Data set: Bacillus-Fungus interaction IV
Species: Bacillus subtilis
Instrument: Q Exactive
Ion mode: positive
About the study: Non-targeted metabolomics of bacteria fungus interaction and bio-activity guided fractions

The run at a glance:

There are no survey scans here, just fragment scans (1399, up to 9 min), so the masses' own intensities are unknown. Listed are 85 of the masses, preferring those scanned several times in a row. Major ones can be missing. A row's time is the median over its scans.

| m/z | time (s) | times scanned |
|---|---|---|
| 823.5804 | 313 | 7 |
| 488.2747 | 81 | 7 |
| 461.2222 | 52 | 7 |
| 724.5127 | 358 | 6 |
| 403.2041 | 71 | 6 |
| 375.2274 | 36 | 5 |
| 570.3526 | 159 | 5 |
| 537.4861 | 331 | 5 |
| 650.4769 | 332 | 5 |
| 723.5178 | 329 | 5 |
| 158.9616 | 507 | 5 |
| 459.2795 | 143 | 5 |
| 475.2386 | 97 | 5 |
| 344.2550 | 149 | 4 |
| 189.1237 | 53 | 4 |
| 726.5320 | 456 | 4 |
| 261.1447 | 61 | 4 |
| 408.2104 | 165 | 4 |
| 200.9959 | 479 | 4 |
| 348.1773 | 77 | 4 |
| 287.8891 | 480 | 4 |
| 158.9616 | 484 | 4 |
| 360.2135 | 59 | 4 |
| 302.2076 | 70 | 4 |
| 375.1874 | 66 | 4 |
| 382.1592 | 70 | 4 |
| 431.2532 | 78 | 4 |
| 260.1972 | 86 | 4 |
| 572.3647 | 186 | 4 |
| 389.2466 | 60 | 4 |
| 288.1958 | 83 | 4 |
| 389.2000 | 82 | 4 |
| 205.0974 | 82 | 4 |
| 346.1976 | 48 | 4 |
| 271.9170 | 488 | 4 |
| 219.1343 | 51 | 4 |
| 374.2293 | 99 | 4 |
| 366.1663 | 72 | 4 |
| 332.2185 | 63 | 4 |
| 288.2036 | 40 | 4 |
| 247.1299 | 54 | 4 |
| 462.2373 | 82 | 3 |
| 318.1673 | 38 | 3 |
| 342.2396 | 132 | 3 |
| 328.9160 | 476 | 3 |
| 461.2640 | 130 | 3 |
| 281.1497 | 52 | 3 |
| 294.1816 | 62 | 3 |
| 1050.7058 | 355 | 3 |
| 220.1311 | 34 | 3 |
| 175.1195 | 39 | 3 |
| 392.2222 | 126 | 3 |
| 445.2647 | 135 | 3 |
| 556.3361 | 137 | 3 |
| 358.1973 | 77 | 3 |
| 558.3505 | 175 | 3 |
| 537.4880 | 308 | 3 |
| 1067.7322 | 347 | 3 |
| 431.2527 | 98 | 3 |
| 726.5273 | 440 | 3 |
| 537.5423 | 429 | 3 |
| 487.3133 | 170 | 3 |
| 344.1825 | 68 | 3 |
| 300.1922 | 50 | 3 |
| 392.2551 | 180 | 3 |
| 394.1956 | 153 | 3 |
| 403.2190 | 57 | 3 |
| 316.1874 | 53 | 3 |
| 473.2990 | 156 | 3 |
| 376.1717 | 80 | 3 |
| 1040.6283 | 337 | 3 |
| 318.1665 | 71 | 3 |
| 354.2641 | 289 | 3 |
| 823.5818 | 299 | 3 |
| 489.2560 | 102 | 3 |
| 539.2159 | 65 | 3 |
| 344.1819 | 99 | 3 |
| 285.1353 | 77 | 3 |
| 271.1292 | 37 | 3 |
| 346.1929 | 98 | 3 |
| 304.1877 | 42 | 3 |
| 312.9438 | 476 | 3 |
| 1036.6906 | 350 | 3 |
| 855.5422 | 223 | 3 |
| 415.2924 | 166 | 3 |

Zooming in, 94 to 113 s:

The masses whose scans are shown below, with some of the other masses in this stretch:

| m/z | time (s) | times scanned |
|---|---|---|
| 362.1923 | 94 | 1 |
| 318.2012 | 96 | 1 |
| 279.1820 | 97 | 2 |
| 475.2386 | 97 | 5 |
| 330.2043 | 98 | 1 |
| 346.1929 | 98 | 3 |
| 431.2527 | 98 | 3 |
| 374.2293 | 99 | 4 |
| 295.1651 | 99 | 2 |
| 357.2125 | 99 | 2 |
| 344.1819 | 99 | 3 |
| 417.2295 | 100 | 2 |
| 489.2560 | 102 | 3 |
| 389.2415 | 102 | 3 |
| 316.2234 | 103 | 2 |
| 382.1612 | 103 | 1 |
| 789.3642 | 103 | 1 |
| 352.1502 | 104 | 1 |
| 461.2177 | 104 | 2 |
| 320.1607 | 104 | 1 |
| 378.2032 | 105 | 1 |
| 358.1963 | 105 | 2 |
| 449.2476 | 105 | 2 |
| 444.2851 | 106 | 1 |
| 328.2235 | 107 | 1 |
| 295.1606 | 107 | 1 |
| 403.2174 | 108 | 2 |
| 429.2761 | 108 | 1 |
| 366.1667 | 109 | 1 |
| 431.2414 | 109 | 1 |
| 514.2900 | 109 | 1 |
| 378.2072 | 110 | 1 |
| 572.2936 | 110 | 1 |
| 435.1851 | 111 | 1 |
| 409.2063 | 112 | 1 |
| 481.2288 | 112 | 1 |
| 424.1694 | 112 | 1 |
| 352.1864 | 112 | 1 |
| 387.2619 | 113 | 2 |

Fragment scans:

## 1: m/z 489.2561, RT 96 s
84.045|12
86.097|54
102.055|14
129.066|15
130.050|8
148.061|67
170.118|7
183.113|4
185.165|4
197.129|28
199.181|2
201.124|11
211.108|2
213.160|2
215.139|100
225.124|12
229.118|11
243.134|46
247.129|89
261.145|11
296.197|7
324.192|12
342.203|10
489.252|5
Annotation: Likely formula C21H36N4O9 ([M+H]+, ion C21H37N4O9+). Estimated probability 0.99. Likely class: Polypeptides.
Peaks:
- 84.045: C4H6NO+
- 86.097: C5H12N+
- 102.055: C4H8NO2+
- 129.066: C5H9N2O2+
- 130.050: C5H8NO3+
- 148.061: C5H10NO4+
- 170.118: C9H16NO2+
- 183.113: C9H15N2O2+
- 185.165: C10H21N2O+
- 197.129: C10H17N2O2+
- 201.124: C9H17N2O3+
- 215.139: C10H19N2O3+
- 225.124: C11H17N2O3+
- 229.118: C10H17N2O4+
- 243.134: C11H19N2O4+
- 247.129: C10H19N2O5+
- 261.145: C11H21N2O5+
- 296.197: C15H26N3O3+ loss of C6H11NO6
- 324.192: C16H26N3O4+ loss of C5H11NO5
- 342.203: C16H28N3O5+ loss of C5H9NO4
- 489.252: precursor

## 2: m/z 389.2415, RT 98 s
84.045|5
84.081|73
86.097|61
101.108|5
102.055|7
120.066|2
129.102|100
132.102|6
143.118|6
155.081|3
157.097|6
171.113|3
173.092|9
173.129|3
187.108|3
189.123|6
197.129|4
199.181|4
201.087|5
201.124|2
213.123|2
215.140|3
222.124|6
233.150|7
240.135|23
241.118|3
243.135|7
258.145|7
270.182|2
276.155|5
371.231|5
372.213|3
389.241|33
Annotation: Likely formula C17H32N4O6 ([M+H]+, ion C17H33N4O6+). Estimated probability 0.95. Likely class: Polypeptides.
Candidates for C17H32N4O6 [M+H]+, with the chance of each:
- Glu-Lys-Leu, CC(C)CC(NC(=O)C(CCCCN)NC(=O)C(N)CCC(=O)O)C(=O)O: 15%
- Glu-Lys-Ile, CCC(C)C(NC(=O)C(CCCCN)NC(=O)C(N)CCC(=O)O)C(=O)O: 5%
- something else: 80%
Peaks:
- 84.045: C4H6NO+
- 84.081: C5H10N+
- 86.097: C5H12N+
- 101.108: C5H13N2+
- 102.055: C4H8NO2+
- 129.102: C6H13N2O+
- 132.102: C6H14NO2+
- 143.118: C7H15N2O+
- 157.097: C7H13N2O2+
- 173.092: C7H13N2O3+
- 189.123: C8H17N2O3+
- 197.129: C10H17N2O2+ loss of C7H16N2O4
- 201.087: C8H13N2O4+ loss of C9H20N2O2
- 233.150: C10H21N2O4+ loss of C7H12N2O2
- 240.135: C11H18N3O3+ loss of C6H15NO3
- 243.135: C11H19N2O4+ loss of C6H14N2O2
- 258.145: C11H20N3O4+ loss of C6H13NO2
- 276.155: C11H22N3O5+ loss of C6H11NO
- 371.231: C17H31N4O5+ loss of H2O
- 389.241: precursor

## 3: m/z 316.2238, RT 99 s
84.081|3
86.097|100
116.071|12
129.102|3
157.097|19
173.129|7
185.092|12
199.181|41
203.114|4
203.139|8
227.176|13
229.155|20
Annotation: Likely formula C15H29N3O4 ([M+H]+, ion C15H30N3O4+). Estimated probability 0.95.
Peaks:
- 86.097: C5H12N+
- 116.071: C5H10NO2+
- 157.097: C7H13N2O2+ loss of C8H17NO2
- 173.129: C8H17N2O2+ loss of C7H13NO2
- 185.092: C8H13N2O3+ loss of C7H17NO
- 199.181: C11H23N2O+ loss of C4H7NO3
- 203.139: C9H19N2O3+ loss of C6H11NO
- 227.176: C12H23N2O2+ loss of C3H7NO2
- 229.155: C11H21N2O3+ loss of C4H9NO

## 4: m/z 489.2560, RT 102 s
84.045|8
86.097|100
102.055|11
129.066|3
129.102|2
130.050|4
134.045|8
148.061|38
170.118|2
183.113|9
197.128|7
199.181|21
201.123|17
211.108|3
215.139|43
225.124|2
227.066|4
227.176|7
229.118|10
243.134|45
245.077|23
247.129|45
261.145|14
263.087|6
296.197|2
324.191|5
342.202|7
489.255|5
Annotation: Likely formula C21H36N4O9 ([M+H]+, ion C21H37N4O9+). Estimated probability 0.98. Likely class: Polypeptides.
Peaks:
- 84.045: C4H6NO+
- 86.097: C5H12N+
- 102.055: C4H8NO2+
- 130.050: C5H8NO3+
- 134.045: C4H8NO4+
- 148.061: C5H10NO4+
- 183.113: C9H15N2O2+
- 197.128: C10H17N2O2+
- 199.181: C11H23N2O+
- 201.123: C9H17N2O3+
- 215.139: C10H19N2O3+
- 227.066: C9H11N2O5+
- 227.176: C12H23N2O2+
- 229.118: C10H17N2O4+
- 243.134: C11H19N2O4+
- 245.077: C9H13N2O6+
- 247.129: C10H19N2O5+
- 261.145: C11H21N2O5+
- 263.087: C9H15N2O7+
- 324.191: C16H26N3O4+ loss of C5H11NO5
- 342.202: C16H28N3O5+ loss of C5H9NO4
- 489.255: precursor

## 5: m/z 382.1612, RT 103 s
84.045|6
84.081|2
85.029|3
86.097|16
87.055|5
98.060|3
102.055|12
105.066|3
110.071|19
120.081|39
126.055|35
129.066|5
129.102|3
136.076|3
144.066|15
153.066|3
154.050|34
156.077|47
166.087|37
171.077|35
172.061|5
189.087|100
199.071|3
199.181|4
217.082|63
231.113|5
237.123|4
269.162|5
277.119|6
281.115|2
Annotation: [M+H]+ of C17H23N3O7; probably Ser-Glu-Phe, NC(CO)C(=O)NC(CCC(=O)O)C(=O)NC(Cc1ccccc1)C(=O)O or a near isomer. Estimated probability 0.74.
Peaks:
- 84.045: C4H6NO+
- 86.097: C5H12N+
- 87.055: C3H7N2O+
- 102.055: C4H8NO2+
- 110.071: C5H8N3+
- 120.081: C8H10N+
- 126.055: C6H8NO2+
- 129.066: C5H9N2O2+
- 144.066: C6H10NO3+
- 154.050: C7H8NO3+
- 156.077: C6H10N3O2+
- 166.087: C9H12NO2+
- 171.077: C7H11N2O3+
- 172.061: C7H10NO4+
- 189.087: C7H13N2O4+ loss of C10H11NO3
- 217.082: C8H13N2O5+ loss of C9H11NO2
- 231.113: C13H15N2O2+ loss of C4H9NO5
- 277.119: C14H17N2O4+ loss of C3H7NO3

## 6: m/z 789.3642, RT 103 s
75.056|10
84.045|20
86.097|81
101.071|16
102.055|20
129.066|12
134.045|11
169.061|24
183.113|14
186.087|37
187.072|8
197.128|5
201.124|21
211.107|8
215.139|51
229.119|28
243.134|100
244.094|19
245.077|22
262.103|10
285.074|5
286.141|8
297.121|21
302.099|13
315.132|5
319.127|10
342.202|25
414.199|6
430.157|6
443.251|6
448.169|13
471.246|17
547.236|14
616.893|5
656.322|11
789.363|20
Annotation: Fragments with one fitting formula: 169.061 C7H9N2O3+, 129.066 C5H9N2O2+, 102.055 C4H8NO2+, 101.071 C4H9N2O+, 86.097 C5H12N+, 84.045 C4H6NO+, 75.056 C2H7N2O+. Commonly read as 86.097 (leucine or isoleucine immonium), 84.045 (glutamate or glutamine fragment), though other structures fit. No formula scored well. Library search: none.

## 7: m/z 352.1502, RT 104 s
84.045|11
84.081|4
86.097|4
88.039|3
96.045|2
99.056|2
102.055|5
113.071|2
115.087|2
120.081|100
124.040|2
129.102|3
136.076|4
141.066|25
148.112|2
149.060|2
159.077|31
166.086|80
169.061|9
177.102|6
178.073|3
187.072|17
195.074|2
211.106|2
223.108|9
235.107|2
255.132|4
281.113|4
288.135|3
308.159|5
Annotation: Tentatively Ala-Asp-Phe, CC(N)C(=O)NC(CC(=O)O)C(=O)NC(Cc1ccccc1)C(=O)O or a related isomer (C16H21N3O6, [M+H]+). Estimated probability 0.64.
Peaks:
- 84.045: C4H6NO+
- 102.055: C4H8NO2+
- 120.081: C8H10N+
- 141.066: C6H9N2O2+
- 159.077: C6H11N2O3+ loss of C10H11NO3
- 166.086: C9H12NO2+ loss of C7H10N2O4
- 169.061: C7H9N2O3+ loss of C9H13NO3
- 177.102: C10H13N2O+ loss of C6H9NO5
- 187.072: C7H11N2O4+ loss of C9H11NO2
- 223.108: C11H15N2O3+ loss of C5H7NO3

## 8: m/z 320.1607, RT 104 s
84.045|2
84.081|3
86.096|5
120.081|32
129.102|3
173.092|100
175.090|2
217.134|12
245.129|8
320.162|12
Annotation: Tentatively Phe-Pro-Gly, NC(Cc1ccccc1)C(=O)N1CCCC1C(=O)NCC(=O)O or a related isomer (C16H21N3O4, [M+H]+). Estimated probability 0.68. Likely class: Carboxylic acids and derivatives.
Peaks:
- 86.096: C5H12N+
- 120.081: C8H10N+
- 173.092: C7H13N2O3+ loss of C9H9NO
- 217.134: C13H17N2O+ loss of C3H5NO3
- 245.129: C14H17N2O2+ loss of C2H5NO2
- 320.162: precursor

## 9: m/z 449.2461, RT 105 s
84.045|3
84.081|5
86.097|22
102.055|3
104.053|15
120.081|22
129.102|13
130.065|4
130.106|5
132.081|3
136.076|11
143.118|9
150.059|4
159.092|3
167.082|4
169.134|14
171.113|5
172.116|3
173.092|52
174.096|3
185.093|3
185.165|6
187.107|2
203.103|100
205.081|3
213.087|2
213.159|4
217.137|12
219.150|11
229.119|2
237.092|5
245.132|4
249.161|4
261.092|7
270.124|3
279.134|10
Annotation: Fragments with one fitting formula: 173.092 C7H13N2O3+, 169.134 C9H17N2O+, 143.118 C7H15N2O+, 136.076 C8H10NO+, 129.102 C6H13N2O+, 120.081 C8H10N+, 86.097 C5H12N+. Commonly read as 120.081 (phenylalanine immonium), 86.097 (leucine or isoleucine immonium), though other structures fit. Ranked ion formulas (unconfirmed): C24H37N2O4S+, score 0.12. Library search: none.

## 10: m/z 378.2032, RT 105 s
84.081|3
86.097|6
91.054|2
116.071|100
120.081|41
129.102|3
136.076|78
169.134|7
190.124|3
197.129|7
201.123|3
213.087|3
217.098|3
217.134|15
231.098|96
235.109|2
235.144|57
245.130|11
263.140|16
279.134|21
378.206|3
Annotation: Tentatively Val-Tyr-Pro, CC(C)C(N)C(=O)NC(Cc1ccc(O)cc1)C(=O)N1CCCC1C(=O)O or a related isomer (C19H27N3O5, [M+H]+). Estimated probability 0.52. Likely class: Carboxylic acids and derivatives.
Candidates for C19H27N3O5 [M+H]+, with the chance of each:
- Val-Tyr-Pro, CC(C)C(N)C(=O)NC(Cc1ccc(O)cc1)C(=O)N1CCCC1C(=O)O: 34%
- Tyr-Val-Pro, CC(C)C(NC(=O)C(N)Cc1ccc(O)cc1)C(=O)N1CCCC1C(=O)O: 9%
- something else: 57%
Peaks:
- 86.097: C5H12N+
- 116.071: C5H10NO2+
- 120.081: C8H10N+
- 136.076: C8H10NO+
- 169.134: C9H17N2O+
- 197.129: C10H17N2O2+ loss of C9H11NO3
- 217.134: C13H17N2O+ loss of C6H11NO4
- 231.098: C9H15N2O5+ loss of C10H13N
- 235.144: C13H19N2O2+ loss of C6H9NO3
- 245.130: C14H17N2O2+ loss of C5H11NO3
- 263.140: C14H19N2O3+ loss of C5H9NO2
- 279.134: C14H19N2O4+ loss of C5H9NO
- 378.206: precursor

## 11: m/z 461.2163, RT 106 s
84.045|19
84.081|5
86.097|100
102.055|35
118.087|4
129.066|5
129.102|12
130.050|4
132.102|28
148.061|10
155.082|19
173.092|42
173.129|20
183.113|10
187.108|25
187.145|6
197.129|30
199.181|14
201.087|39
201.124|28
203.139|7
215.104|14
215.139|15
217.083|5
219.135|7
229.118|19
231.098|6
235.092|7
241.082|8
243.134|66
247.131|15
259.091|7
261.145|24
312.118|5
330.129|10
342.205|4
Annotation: Fragments with one fitting formula: 173.092 C7H13N2O3+, 155.082 C7H11N2O2+, 132.102 C6H14NO2+, 129.102 C6H13N2O+, 102.055 C4H8NO2+, 86.097 C5H12N+, 84.081 C5H10N+, 84.045 C4H6NO+. Commonly read as 86.097 (leucine or isoleucine immonium), 84.045 (glutamate or glutamine fragment), though other structures fit. Ranked ion formulas (unconfirmed): C21H29N6O6+, score 0.21. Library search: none.

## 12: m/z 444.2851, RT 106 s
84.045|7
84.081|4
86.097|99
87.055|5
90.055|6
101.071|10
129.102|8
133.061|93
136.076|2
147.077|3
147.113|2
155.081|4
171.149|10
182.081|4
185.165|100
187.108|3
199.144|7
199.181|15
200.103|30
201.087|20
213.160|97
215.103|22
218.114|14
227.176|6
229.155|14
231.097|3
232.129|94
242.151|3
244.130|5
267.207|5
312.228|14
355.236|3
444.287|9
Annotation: Fragments with one fitting formula: 129.102 C6H13N2O+, 101.071 C4H9N2O+, 90.055 C3H8NO2+, 87.055 C3H7N2O+, 86.097 C5H12N+, 84.045 C4H6NO+. Commonly read as 86.097 (leucine or isoleucine immonium), though other structures fit. Ranked ion formulas (unconfirmed): C25H38N3O4+, score 0.12. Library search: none.

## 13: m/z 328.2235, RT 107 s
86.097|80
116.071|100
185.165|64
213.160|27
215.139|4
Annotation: Likely formula C16H29N3O4 ([M+H]+, ion C16H30N3O4+). Estimated probability 0.98. Likely class: Carboxylic acids and derivatives.
Candidates for C16H29N3O4 [M+H]+, with the chance of each:
- Ile-Val-Pro, CCC(C)C(N)C(=O)NC(C(=O)N1CCCC1C(=O)O)C(C)C: 10%
- Val-Ile-Pro, CCC(C)C(NC(=O)C(N)C(C)C)C(=O)N1CCCC1C(=O)O: 8%
- Leu-Val-Pro, CC(C)CC(N)C(=O)NC(C(=O)N1CCCC1C(=O)O)C(C)C: 6%
- Val-Leu-Pro, CC(C)CC(NC(=O)C(N)C(C)C)C(=O)N1CCCC1C(=O)O: 4%
- something else: 72%
Peaks:
- 86.097: C5H12N+
- 116.071: C5H10NO2+
- 185.165: C10H21N2O+ loss of C6H9NO3
- 213.160: C11H21N2O2+ loss of C5H9NO2

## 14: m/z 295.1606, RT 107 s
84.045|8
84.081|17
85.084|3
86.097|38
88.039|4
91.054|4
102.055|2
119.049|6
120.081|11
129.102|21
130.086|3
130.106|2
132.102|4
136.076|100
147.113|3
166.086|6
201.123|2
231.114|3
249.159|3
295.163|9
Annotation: Fragments with one fitting formula: 136.076 C8H10NO+, 129.102 C6H13N2O+, 120.081 C8H10N+, 86.097 C5H12N+, 84.081 C5H10N+, 84.045 C4H6NO+. Commonly read as 136.076 (tyrosine immonium), 86.097 (leucine or isoleucine immonium), 84.081 (lysine or pipecolate immonium), though other structures fit. No formula scored well. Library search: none.

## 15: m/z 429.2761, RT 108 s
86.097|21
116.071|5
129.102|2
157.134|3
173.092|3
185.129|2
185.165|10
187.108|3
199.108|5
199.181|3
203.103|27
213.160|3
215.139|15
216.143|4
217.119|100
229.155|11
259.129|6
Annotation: Fragments with one fitting formula: 116.071 C5H10NO2+, 86.097 C5H12N+. Commonly read as 86.097 (leucine or isoleucine immonium), though other structures fit. Ranked ion formulas (unconfirmed): C25H37N2O4+, score 0.41. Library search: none.

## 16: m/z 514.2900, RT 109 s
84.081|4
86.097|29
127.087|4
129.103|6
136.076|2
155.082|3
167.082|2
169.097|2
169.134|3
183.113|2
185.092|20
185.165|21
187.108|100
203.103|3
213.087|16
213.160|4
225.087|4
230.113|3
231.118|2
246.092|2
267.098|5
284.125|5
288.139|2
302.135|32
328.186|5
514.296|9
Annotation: Likely formula C23H39N5O8 ([M+H]+, ion C23H40N5O8+). Estimated probability 0.98. Likely class: Polypeptides.
Peaks:
- 84.081: C5H10N+
- 86.097: C5H12N+
- 129.103: C6H13N2O+
- 185.092: C8H13N2O3+
- 185.165: C10H21N2O+
- 187.108: C8H15N2O3+
- 213.087: C9H13N2O4+
- 213.160: C11H21N2O2+
- 267.098: C12H15N2O5+
- 302.135: C12H20N3O6+
- 328.186: C15H26N3O5+ loss of C8H14N2O3

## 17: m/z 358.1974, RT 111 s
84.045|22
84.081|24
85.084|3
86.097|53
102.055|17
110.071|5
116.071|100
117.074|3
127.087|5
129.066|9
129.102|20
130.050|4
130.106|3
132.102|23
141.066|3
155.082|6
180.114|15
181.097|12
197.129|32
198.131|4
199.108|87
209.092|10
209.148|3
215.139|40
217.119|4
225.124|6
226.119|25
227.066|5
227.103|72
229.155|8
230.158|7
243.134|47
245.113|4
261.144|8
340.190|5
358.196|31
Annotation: Likely formula C16H27N3O6 ([M+H]+, ion C16H28N3O6+). Estimated probability 0.99.
Peaks:
- 84.045: C4H6NO+
- 84.081: C5H10N+
- 86.097: C5H12N+
- 102.055: C4H8NO2+
- 110.071: C5H8N3+
- 116.071: C5H10NO2+
- 127.087: C6H11N2O+
- 129.066: C5H9N2O2+
- 129.102: C6H13N2O+
- 130.050: C5H8NO3+
- 132.102: C6H14NO2+
- 155.082: C7H11N2O2+
- 180.114: C9H14N3O+ loss of C7H14O5
- 181.097: C9H13N2O2+ loss of C7H15NO4
- 197.129: C10H17N2O2+ loss of C6H11NO4
- 199.108: C9H15N2O3+ loss of C7H13NO3
- 209.092: C10H13N2O3+ loss of C6H15NO3
- 215.139: C10H19N2O3+ loss of C6H9NO3
- 217.119: C9H17N2O4+ loss of C7H11NO2
- 225.124: C11H17N2O3+ loss of C5H11NO3
- 226.119: C10H16N3O3+ loss of C6H12O3
- 227.066: C9H11N2O5+ loss of C7H17NO
- 227.103: C10H15N2O4+ loss of C6H13NO2
- 229.155: C11H21N2O3+ loss of C5H7NO3
- 243.134: C11H19N2O4+ loss of C5H9NO2
- 245.113: C10H17N2O5+ loss of C6H11NO
- 261.144: C11H21N2O5+ loss of C5H7NO
- 358.196: precursor

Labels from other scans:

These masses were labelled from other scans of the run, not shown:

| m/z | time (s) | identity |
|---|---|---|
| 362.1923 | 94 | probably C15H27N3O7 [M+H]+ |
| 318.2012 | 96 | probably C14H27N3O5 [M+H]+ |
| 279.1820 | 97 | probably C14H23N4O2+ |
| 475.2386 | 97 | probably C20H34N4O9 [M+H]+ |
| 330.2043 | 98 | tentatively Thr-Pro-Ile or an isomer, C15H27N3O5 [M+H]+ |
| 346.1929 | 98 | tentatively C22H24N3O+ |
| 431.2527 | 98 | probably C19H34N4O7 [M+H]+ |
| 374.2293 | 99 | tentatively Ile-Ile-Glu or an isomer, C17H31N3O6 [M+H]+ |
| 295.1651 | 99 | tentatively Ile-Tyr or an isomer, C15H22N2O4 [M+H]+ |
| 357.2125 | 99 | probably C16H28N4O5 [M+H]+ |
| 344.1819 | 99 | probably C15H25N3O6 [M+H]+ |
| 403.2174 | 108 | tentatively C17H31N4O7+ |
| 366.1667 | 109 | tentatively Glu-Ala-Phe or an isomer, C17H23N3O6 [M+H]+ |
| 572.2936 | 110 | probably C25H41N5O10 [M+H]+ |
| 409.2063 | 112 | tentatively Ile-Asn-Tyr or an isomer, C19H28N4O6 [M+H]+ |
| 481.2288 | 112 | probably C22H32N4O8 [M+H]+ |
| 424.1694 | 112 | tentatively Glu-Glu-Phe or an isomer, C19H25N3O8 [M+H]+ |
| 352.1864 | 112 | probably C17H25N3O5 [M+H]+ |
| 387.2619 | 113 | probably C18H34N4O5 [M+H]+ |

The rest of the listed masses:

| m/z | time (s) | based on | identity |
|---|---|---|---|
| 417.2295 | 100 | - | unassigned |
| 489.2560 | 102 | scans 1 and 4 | probably C21H36N4O9 [M+H]+ |
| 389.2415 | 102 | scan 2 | probably C17H32N4O6 [M+H]+ |
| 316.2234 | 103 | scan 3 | probably C15H29N3O4 [M+H]+ |
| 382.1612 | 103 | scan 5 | likely Ser-Glu-Phe or an isomer, C17H23N3O7 [M+H]+ |
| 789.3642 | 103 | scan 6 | unassigned |
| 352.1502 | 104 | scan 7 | tentatively Ala-Asp-Phe or an isomer, C16H21N3O6 [M+H]+ |
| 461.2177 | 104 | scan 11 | unassigned |
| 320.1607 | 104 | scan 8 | tentatively Phe-Pro-Gly or an isomer, C16H21N3O4 [M+H]+ |
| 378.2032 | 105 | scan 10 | tentatively Val-Tyr-Pro or an isomer, C19H27N3O5 [M+H]+ |
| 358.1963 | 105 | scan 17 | probably C16H27N3O6 [M+H]+ |
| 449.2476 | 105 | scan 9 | unassigned |
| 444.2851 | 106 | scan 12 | unassigned |
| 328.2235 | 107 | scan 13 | probably C16H29N3O4 [M+H]+ |
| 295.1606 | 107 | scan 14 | unassigned |
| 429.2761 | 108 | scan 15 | unassigned |
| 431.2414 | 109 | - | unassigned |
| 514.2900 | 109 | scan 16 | probably C23H39N5O8 [M+H]+ |
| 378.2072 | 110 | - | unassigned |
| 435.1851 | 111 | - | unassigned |